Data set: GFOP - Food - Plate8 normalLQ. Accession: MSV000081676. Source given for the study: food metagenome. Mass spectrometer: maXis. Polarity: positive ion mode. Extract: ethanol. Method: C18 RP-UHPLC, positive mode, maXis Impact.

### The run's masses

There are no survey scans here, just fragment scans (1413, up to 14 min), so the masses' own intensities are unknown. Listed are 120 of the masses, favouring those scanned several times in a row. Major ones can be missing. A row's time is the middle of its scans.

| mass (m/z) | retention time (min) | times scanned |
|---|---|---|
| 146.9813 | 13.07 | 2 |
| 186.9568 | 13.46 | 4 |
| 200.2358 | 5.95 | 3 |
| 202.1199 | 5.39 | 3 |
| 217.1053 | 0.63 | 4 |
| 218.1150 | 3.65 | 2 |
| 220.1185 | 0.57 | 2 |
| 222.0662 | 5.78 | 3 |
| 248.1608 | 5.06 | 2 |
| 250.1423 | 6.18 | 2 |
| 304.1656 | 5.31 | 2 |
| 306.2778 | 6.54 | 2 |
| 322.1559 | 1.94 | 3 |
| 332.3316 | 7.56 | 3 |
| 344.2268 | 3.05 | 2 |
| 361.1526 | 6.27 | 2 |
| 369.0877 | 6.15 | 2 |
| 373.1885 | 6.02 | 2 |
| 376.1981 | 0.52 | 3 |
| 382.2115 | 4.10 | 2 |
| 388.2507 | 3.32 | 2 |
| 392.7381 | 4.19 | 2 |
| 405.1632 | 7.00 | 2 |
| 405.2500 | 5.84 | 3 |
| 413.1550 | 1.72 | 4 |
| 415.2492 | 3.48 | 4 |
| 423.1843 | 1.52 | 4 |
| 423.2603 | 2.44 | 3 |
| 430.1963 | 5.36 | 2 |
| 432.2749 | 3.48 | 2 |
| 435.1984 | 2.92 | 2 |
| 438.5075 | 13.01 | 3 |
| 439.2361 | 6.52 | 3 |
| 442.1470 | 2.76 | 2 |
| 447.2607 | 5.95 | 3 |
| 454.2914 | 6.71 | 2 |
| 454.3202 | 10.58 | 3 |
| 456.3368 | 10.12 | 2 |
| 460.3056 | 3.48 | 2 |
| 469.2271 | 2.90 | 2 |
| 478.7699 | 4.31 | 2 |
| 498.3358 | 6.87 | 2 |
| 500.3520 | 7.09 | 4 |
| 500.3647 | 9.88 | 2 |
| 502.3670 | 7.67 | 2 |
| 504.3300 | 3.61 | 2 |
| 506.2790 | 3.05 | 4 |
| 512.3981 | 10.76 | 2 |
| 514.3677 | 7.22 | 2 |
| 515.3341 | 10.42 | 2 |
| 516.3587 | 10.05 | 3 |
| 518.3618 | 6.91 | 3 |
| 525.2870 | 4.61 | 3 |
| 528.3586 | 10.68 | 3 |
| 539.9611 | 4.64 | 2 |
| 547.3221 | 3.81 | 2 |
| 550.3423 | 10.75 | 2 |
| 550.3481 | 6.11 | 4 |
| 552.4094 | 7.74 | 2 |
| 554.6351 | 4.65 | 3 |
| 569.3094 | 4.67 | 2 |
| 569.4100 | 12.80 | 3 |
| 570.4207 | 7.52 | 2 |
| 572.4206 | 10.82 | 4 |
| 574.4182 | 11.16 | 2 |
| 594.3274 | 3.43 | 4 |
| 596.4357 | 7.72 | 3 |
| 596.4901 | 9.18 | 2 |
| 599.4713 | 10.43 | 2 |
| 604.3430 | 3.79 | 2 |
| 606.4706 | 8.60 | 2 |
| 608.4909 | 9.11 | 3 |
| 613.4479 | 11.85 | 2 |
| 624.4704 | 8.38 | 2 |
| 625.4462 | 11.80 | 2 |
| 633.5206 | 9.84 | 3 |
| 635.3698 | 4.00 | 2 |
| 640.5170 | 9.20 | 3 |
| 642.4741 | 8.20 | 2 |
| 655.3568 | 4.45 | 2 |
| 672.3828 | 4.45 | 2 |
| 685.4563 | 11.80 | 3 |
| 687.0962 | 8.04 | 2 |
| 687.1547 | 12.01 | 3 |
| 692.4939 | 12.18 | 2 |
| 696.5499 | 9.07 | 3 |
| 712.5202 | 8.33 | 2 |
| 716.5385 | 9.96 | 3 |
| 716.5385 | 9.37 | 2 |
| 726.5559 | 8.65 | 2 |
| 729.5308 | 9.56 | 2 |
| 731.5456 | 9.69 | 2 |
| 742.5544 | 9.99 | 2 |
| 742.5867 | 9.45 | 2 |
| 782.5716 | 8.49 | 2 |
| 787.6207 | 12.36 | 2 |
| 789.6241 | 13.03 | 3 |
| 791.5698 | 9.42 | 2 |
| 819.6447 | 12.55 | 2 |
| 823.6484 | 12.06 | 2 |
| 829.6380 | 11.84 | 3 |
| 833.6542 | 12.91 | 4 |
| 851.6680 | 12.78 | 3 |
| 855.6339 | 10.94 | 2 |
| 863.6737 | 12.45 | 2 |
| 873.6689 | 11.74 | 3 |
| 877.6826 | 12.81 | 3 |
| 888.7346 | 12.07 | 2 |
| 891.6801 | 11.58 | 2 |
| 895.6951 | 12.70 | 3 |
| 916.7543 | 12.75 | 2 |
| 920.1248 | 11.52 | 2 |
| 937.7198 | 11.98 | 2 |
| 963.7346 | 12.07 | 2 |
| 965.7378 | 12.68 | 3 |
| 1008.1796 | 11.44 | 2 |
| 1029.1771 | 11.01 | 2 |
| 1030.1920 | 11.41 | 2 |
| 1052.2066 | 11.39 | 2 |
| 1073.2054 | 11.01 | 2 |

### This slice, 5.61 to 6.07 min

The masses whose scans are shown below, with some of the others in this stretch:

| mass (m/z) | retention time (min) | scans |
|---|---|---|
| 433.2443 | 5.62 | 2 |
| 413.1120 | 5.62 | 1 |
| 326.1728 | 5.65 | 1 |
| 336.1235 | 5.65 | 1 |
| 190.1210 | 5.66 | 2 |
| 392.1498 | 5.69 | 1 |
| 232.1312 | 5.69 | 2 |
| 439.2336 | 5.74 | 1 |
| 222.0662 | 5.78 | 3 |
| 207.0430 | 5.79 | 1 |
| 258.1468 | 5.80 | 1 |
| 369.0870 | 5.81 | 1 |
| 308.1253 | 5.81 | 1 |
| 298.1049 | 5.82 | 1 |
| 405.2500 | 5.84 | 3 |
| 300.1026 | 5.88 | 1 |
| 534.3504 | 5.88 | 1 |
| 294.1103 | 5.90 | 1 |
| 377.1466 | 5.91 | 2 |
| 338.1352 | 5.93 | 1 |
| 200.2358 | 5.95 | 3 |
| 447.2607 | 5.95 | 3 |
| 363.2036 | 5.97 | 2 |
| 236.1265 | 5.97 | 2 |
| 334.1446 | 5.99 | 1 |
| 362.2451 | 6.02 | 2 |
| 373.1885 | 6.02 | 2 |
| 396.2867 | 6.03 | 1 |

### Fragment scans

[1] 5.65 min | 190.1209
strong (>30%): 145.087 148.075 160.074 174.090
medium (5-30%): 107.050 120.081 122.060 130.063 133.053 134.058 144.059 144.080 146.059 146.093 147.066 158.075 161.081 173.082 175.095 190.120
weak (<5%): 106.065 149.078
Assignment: Mass differences fit C3H6 to 148.075, C2H6O to 144.080, C4H8 to 134.058.

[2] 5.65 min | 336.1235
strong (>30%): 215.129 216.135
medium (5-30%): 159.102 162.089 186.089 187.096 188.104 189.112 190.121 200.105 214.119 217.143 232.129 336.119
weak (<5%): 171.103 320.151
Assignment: Ranked ion formulas (unconfirmed): C12H22N3O6S+, score 0.10.

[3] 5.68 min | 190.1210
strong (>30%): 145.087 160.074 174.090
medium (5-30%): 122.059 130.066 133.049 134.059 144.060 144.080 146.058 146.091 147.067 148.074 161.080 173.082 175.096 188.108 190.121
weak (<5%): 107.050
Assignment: Mass differences fit C3H6 to 148.074, C2H6O to 144.080, C4H8 to 134.059. By mass alone: 130.066 C9H8N+.

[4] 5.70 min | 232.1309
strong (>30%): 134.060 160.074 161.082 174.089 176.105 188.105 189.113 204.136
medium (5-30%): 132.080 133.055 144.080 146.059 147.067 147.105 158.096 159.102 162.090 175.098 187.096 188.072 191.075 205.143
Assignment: Likely formula C14H17NO2 ([M+H]+, ion C14H18NO2+).

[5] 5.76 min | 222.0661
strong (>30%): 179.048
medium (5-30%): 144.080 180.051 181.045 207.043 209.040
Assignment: Ranked ion formulas (unconfirmed): C13H8N3O+, score 0.40.

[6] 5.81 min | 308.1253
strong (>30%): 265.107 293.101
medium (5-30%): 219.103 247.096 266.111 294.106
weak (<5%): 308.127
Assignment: Tentative composition C17H19NNaO3+. Estimated probability 0.62.
Chance of each structure for C17H19NO3 [M+Na]+:
  Norcodeine, COc1ccc2c3c1OC1C(O)C=CC4C(C2)NCCC341 (21%)
  Galanthaminone, COc1ccc2c3c1OC1CC(=O)C=CC31CCN(C)C2 (7%)
  something else (72%)
Annotated peaks:
  308.127 C17H19NNaO3+ (precursor)
  219.103 C13H15O3+

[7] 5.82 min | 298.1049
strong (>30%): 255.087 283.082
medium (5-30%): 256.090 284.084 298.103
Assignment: Ranked ion formulas (unconfirmed): C12H16N3O6+, score 0.23; C10H21NO7P+, score 0.13.

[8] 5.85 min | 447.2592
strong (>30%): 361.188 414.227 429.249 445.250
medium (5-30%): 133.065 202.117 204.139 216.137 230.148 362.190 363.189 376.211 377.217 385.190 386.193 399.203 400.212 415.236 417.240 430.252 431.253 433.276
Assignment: Mass differences fit H2O to 429.249, CH4O to 415.236. Ranked ion formulas (unconfirmed): C23H35N4O5+, score 0.18.

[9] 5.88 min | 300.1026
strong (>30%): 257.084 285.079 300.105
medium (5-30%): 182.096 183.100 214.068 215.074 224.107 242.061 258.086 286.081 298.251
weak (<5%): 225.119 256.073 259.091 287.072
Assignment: Ranked ion formulas (unconfirmed): C20H14NO2+, score 0.72; C12H18N3O4S+, score 0.09. If right, neutral C20H13NO2, [M+H]+.

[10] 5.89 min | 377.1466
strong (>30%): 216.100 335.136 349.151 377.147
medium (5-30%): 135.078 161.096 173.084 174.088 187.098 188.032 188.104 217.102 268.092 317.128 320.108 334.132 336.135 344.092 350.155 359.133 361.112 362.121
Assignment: Mass differences fit CO to 349.151, C2H2O to 335.136. Ranked ion formulas (unconfirmed): C17H21N4O6+, score 0.67. If right, neutral C17H20N4O6, [M+H]+. Assuming C17H21N4O6+: fragment formulas: 361.112 C16H17N4O6+, 359.133 C17H19N4O5+, 349.151 C16H21N4O5+, 335.136 C15H19N4O5+, 317.128 C15H17N4O4+, 268.092 C11H14N3O5+, 161.096 C11H13O+, 135.078 C4H11N2O3+.

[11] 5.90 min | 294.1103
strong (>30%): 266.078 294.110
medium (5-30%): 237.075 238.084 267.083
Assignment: Mass differences fit C2H4 to 266.078. Ranked ion formulas (unconfirmed): C13H16N3O5+, score 0.25.

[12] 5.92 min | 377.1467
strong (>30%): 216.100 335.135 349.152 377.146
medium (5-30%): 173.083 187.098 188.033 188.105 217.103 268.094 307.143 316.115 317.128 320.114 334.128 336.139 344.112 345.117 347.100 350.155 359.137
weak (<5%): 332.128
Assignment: Tentatively Riboflavin, Cc1cc2nc3c(=O)[nH]c(=O)nc-3n(CC(O)C(O)C(O)CO)c2cc1C or a related isomer (C17H20N4O6, [M+H]+). This spectrum alone may not be enough to confirm it. Estimated probability 0.51.
Chance of each structure for C17H20N4O6 [M+H]+:
  Riboflavin, Cc1cc2nc3c(=O)[nH]c(=O)nc-3n(CC(O)C(O)C(O)CO)c2cc1C (33%)
  Cc1cc2nc3[nH]c(=O)n(CC(O)C(O)C(O)CO)c(=O)c3nc2cc1C (3%)
  Cc1cc(CC(O)C(O)C(O)CO)c2nc3[nH]c(=O)[nH]c(=O)c3nc2c1C (3%)
  something else (61%)
Annotated peaks:
  377.146 C17H21N4O6+ (precursor)
  359.137 C17H19N4O5+
  349.152 C16H21N4O5+
  347.100 C15H15N4O6+
  335.135 C15H19N4O5+
  332.128 C16H18N3O5+
  320.114 C16H18NO6+
  317.128 C15H17N4O4+
  307.143 C14H19N4O4+
  268.094 C11H14N3O5+

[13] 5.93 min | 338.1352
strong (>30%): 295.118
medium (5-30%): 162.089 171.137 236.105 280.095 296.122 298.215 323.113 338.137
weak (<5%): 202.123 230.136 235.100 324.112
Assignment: Tentative composition C18H21NNaO4+. Estimated probability 0.54.
Annotated peaks:
  338.137 C18H21NNaO4+ (precursor)
  236.105 C14H15NNaO+
  162.089 C8H13NNaO+

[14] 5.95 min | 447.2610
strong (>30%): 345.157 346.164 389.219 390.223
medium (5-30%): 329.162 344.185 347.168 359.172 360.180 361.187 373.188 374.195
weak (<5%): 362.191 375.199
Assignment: Ranked ion formulas (unconfirmed): C22H39O9+, score 0.41.

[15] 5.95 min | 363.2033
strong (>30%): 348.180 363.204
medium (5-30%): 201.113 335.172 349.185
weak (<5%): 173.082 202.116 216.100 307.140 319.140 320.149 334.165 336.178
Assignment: Tentative composition C21H28N2NaO2+. Estimated probability 0.50.
Annotated peaks:
  363.204 C21H28N2NaO2+ (precursor)
  335.172 C19H24N2NaO2+
  319.140 C18H20N2NaO2+
  307.140 C17H20N2NaO2+
  216.100 C11H15NNaO2+

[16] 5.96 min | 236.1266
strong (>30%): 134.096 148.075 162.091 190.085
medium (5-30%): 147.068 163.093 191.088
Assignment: Tentative composition C13H18NO3+. Estimated probability 0.68.
Annotated peaks:
  162.091 C10H12NO+
  148.075 C9H10NO+
  134.096 C9H12N+

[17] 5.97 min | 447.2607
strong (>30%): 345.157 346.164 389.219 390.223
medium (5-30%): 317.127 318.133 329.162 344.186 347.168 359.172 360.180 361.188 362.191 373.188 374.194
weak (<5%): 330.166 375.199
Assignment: Ranked ion formulas (unconfirmed): C22H39O9+, score 0.55. If right, neutral C22H38O9, [M+H]+. Assuming C22H39O9+: peaks explained: 389.219 C19H33O8+, 373.188 C18H29O8+, 361.188 C17H29O8+, 359.172 C17H27O8+, 345.157 C16H25O8+, 329.162 C16H25O7+, 317.127 C14H21O8+.

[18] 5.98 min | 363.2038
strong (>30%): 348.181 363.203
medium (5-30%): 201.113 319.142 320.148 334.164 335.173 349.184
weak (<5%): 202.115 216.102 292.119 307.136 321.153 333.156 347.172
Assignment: Tentative composition C21H28N2NaO2+. Estimated probability 0.50.
Annotated peaks:
  363.203 C21H28N2NaO2+ (precursor)
  347.172 C20H24N2NaO2+
  335.173 C19H24N2NaO2+
  333.156 C19H22N2NaO2+
  319.142 C18H20N2NaO2+

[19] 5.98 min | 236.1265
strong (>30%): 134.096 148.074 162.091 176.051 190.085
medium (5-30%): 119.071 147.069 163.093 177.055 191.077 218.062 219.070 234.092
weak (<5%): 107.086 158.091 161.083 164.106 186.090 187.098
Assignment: Tentative composition C13H18NO3+. Estimated probability 0.68.
Annotated peaks:
  190.085 C11H12NO2+
  186.090 C12H12NO+
  162.091 C10H12NO+
  134.096 C9H12N+
  119.071 C5H11O3+
  107.086 C8H11+

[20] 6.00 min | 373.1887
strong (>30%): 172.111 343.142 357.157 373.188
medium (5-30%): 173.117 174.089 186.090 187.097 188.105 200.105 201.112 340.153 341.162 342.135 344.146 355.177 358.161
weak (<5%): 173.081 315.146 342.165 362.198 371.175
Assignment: Mass differences fit H2O to 355.177, CH4O to 341.162. Ranked ion formulas (unconfirmed): C18H29O8+, score 0.44; C19H25N4O4+, score 0.37.

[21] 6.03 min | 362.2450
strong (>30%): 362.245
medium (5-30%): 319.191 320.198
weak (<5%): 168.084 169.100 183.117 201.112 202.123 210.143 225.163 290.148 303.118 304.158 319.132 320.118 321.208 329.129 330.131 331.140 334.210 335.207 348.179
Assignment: Mass differences fit C3H6 to 320.198. Ranked ion formulas (unconfirmed): C20H32N3O3+, score 0.20.

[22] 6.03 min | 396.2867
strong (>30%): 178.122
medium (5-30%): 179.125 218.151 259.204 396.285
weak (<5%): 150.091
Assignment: Likely formula C26H37NO2 ([M+H]+, ion C26H38NO2+). Estimated probability 0.86.
Annotated peaks:
  178.122 C11H16NO+
  150.091 C9H12NO+

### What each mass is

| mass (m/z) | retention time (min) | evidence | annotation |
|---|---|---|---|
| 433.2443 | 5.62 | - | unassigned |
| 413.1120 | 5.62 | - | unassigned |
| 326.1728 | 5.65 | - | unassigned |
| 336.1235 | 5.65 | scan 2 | unassigned |
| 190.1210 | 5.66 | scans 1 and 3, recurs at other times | unassigned (perhaps background, or a peak's tail) |
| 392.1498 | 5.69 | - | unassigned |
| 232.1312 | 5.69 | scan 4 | probably C14H17NO2 [M+H]+ |
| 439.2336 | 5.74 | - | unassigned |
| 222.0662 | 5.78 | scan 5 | unassigned |
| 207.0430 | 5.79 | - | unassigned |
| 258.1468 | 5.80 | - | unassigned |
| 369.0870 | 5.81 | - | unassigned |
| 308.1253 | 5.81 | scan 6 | tentatively C17H19NNaO3+ |
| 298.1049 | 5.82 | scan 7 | unassigned |
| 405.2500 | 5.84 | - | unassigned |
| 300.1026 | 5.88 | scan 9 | unassigned |
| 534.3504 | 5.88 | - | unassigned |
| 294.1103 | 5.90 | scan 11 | unassigned |
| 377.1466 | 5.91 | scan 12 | tentatively Riboflavin or an isomer, C17H20N4O6 [M+H]+ |
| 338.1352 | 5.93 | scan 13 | tentatively C18H21NNaO4+ |
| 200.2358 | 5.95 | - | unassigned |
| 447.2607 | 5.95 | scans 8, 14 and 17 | unassigned |
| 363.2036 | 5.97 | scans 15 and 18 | tentatively C21H28N2NaO2+ |
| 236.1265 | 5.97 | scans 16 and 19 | tentatively C13H18NO3+ |
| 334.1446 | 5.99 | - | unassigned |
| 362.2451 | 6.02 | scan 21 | unassigned |
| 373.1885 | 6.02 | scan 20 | unassigned |
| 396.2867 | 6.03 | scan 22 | probably C26H37NO2 [M+H]+ |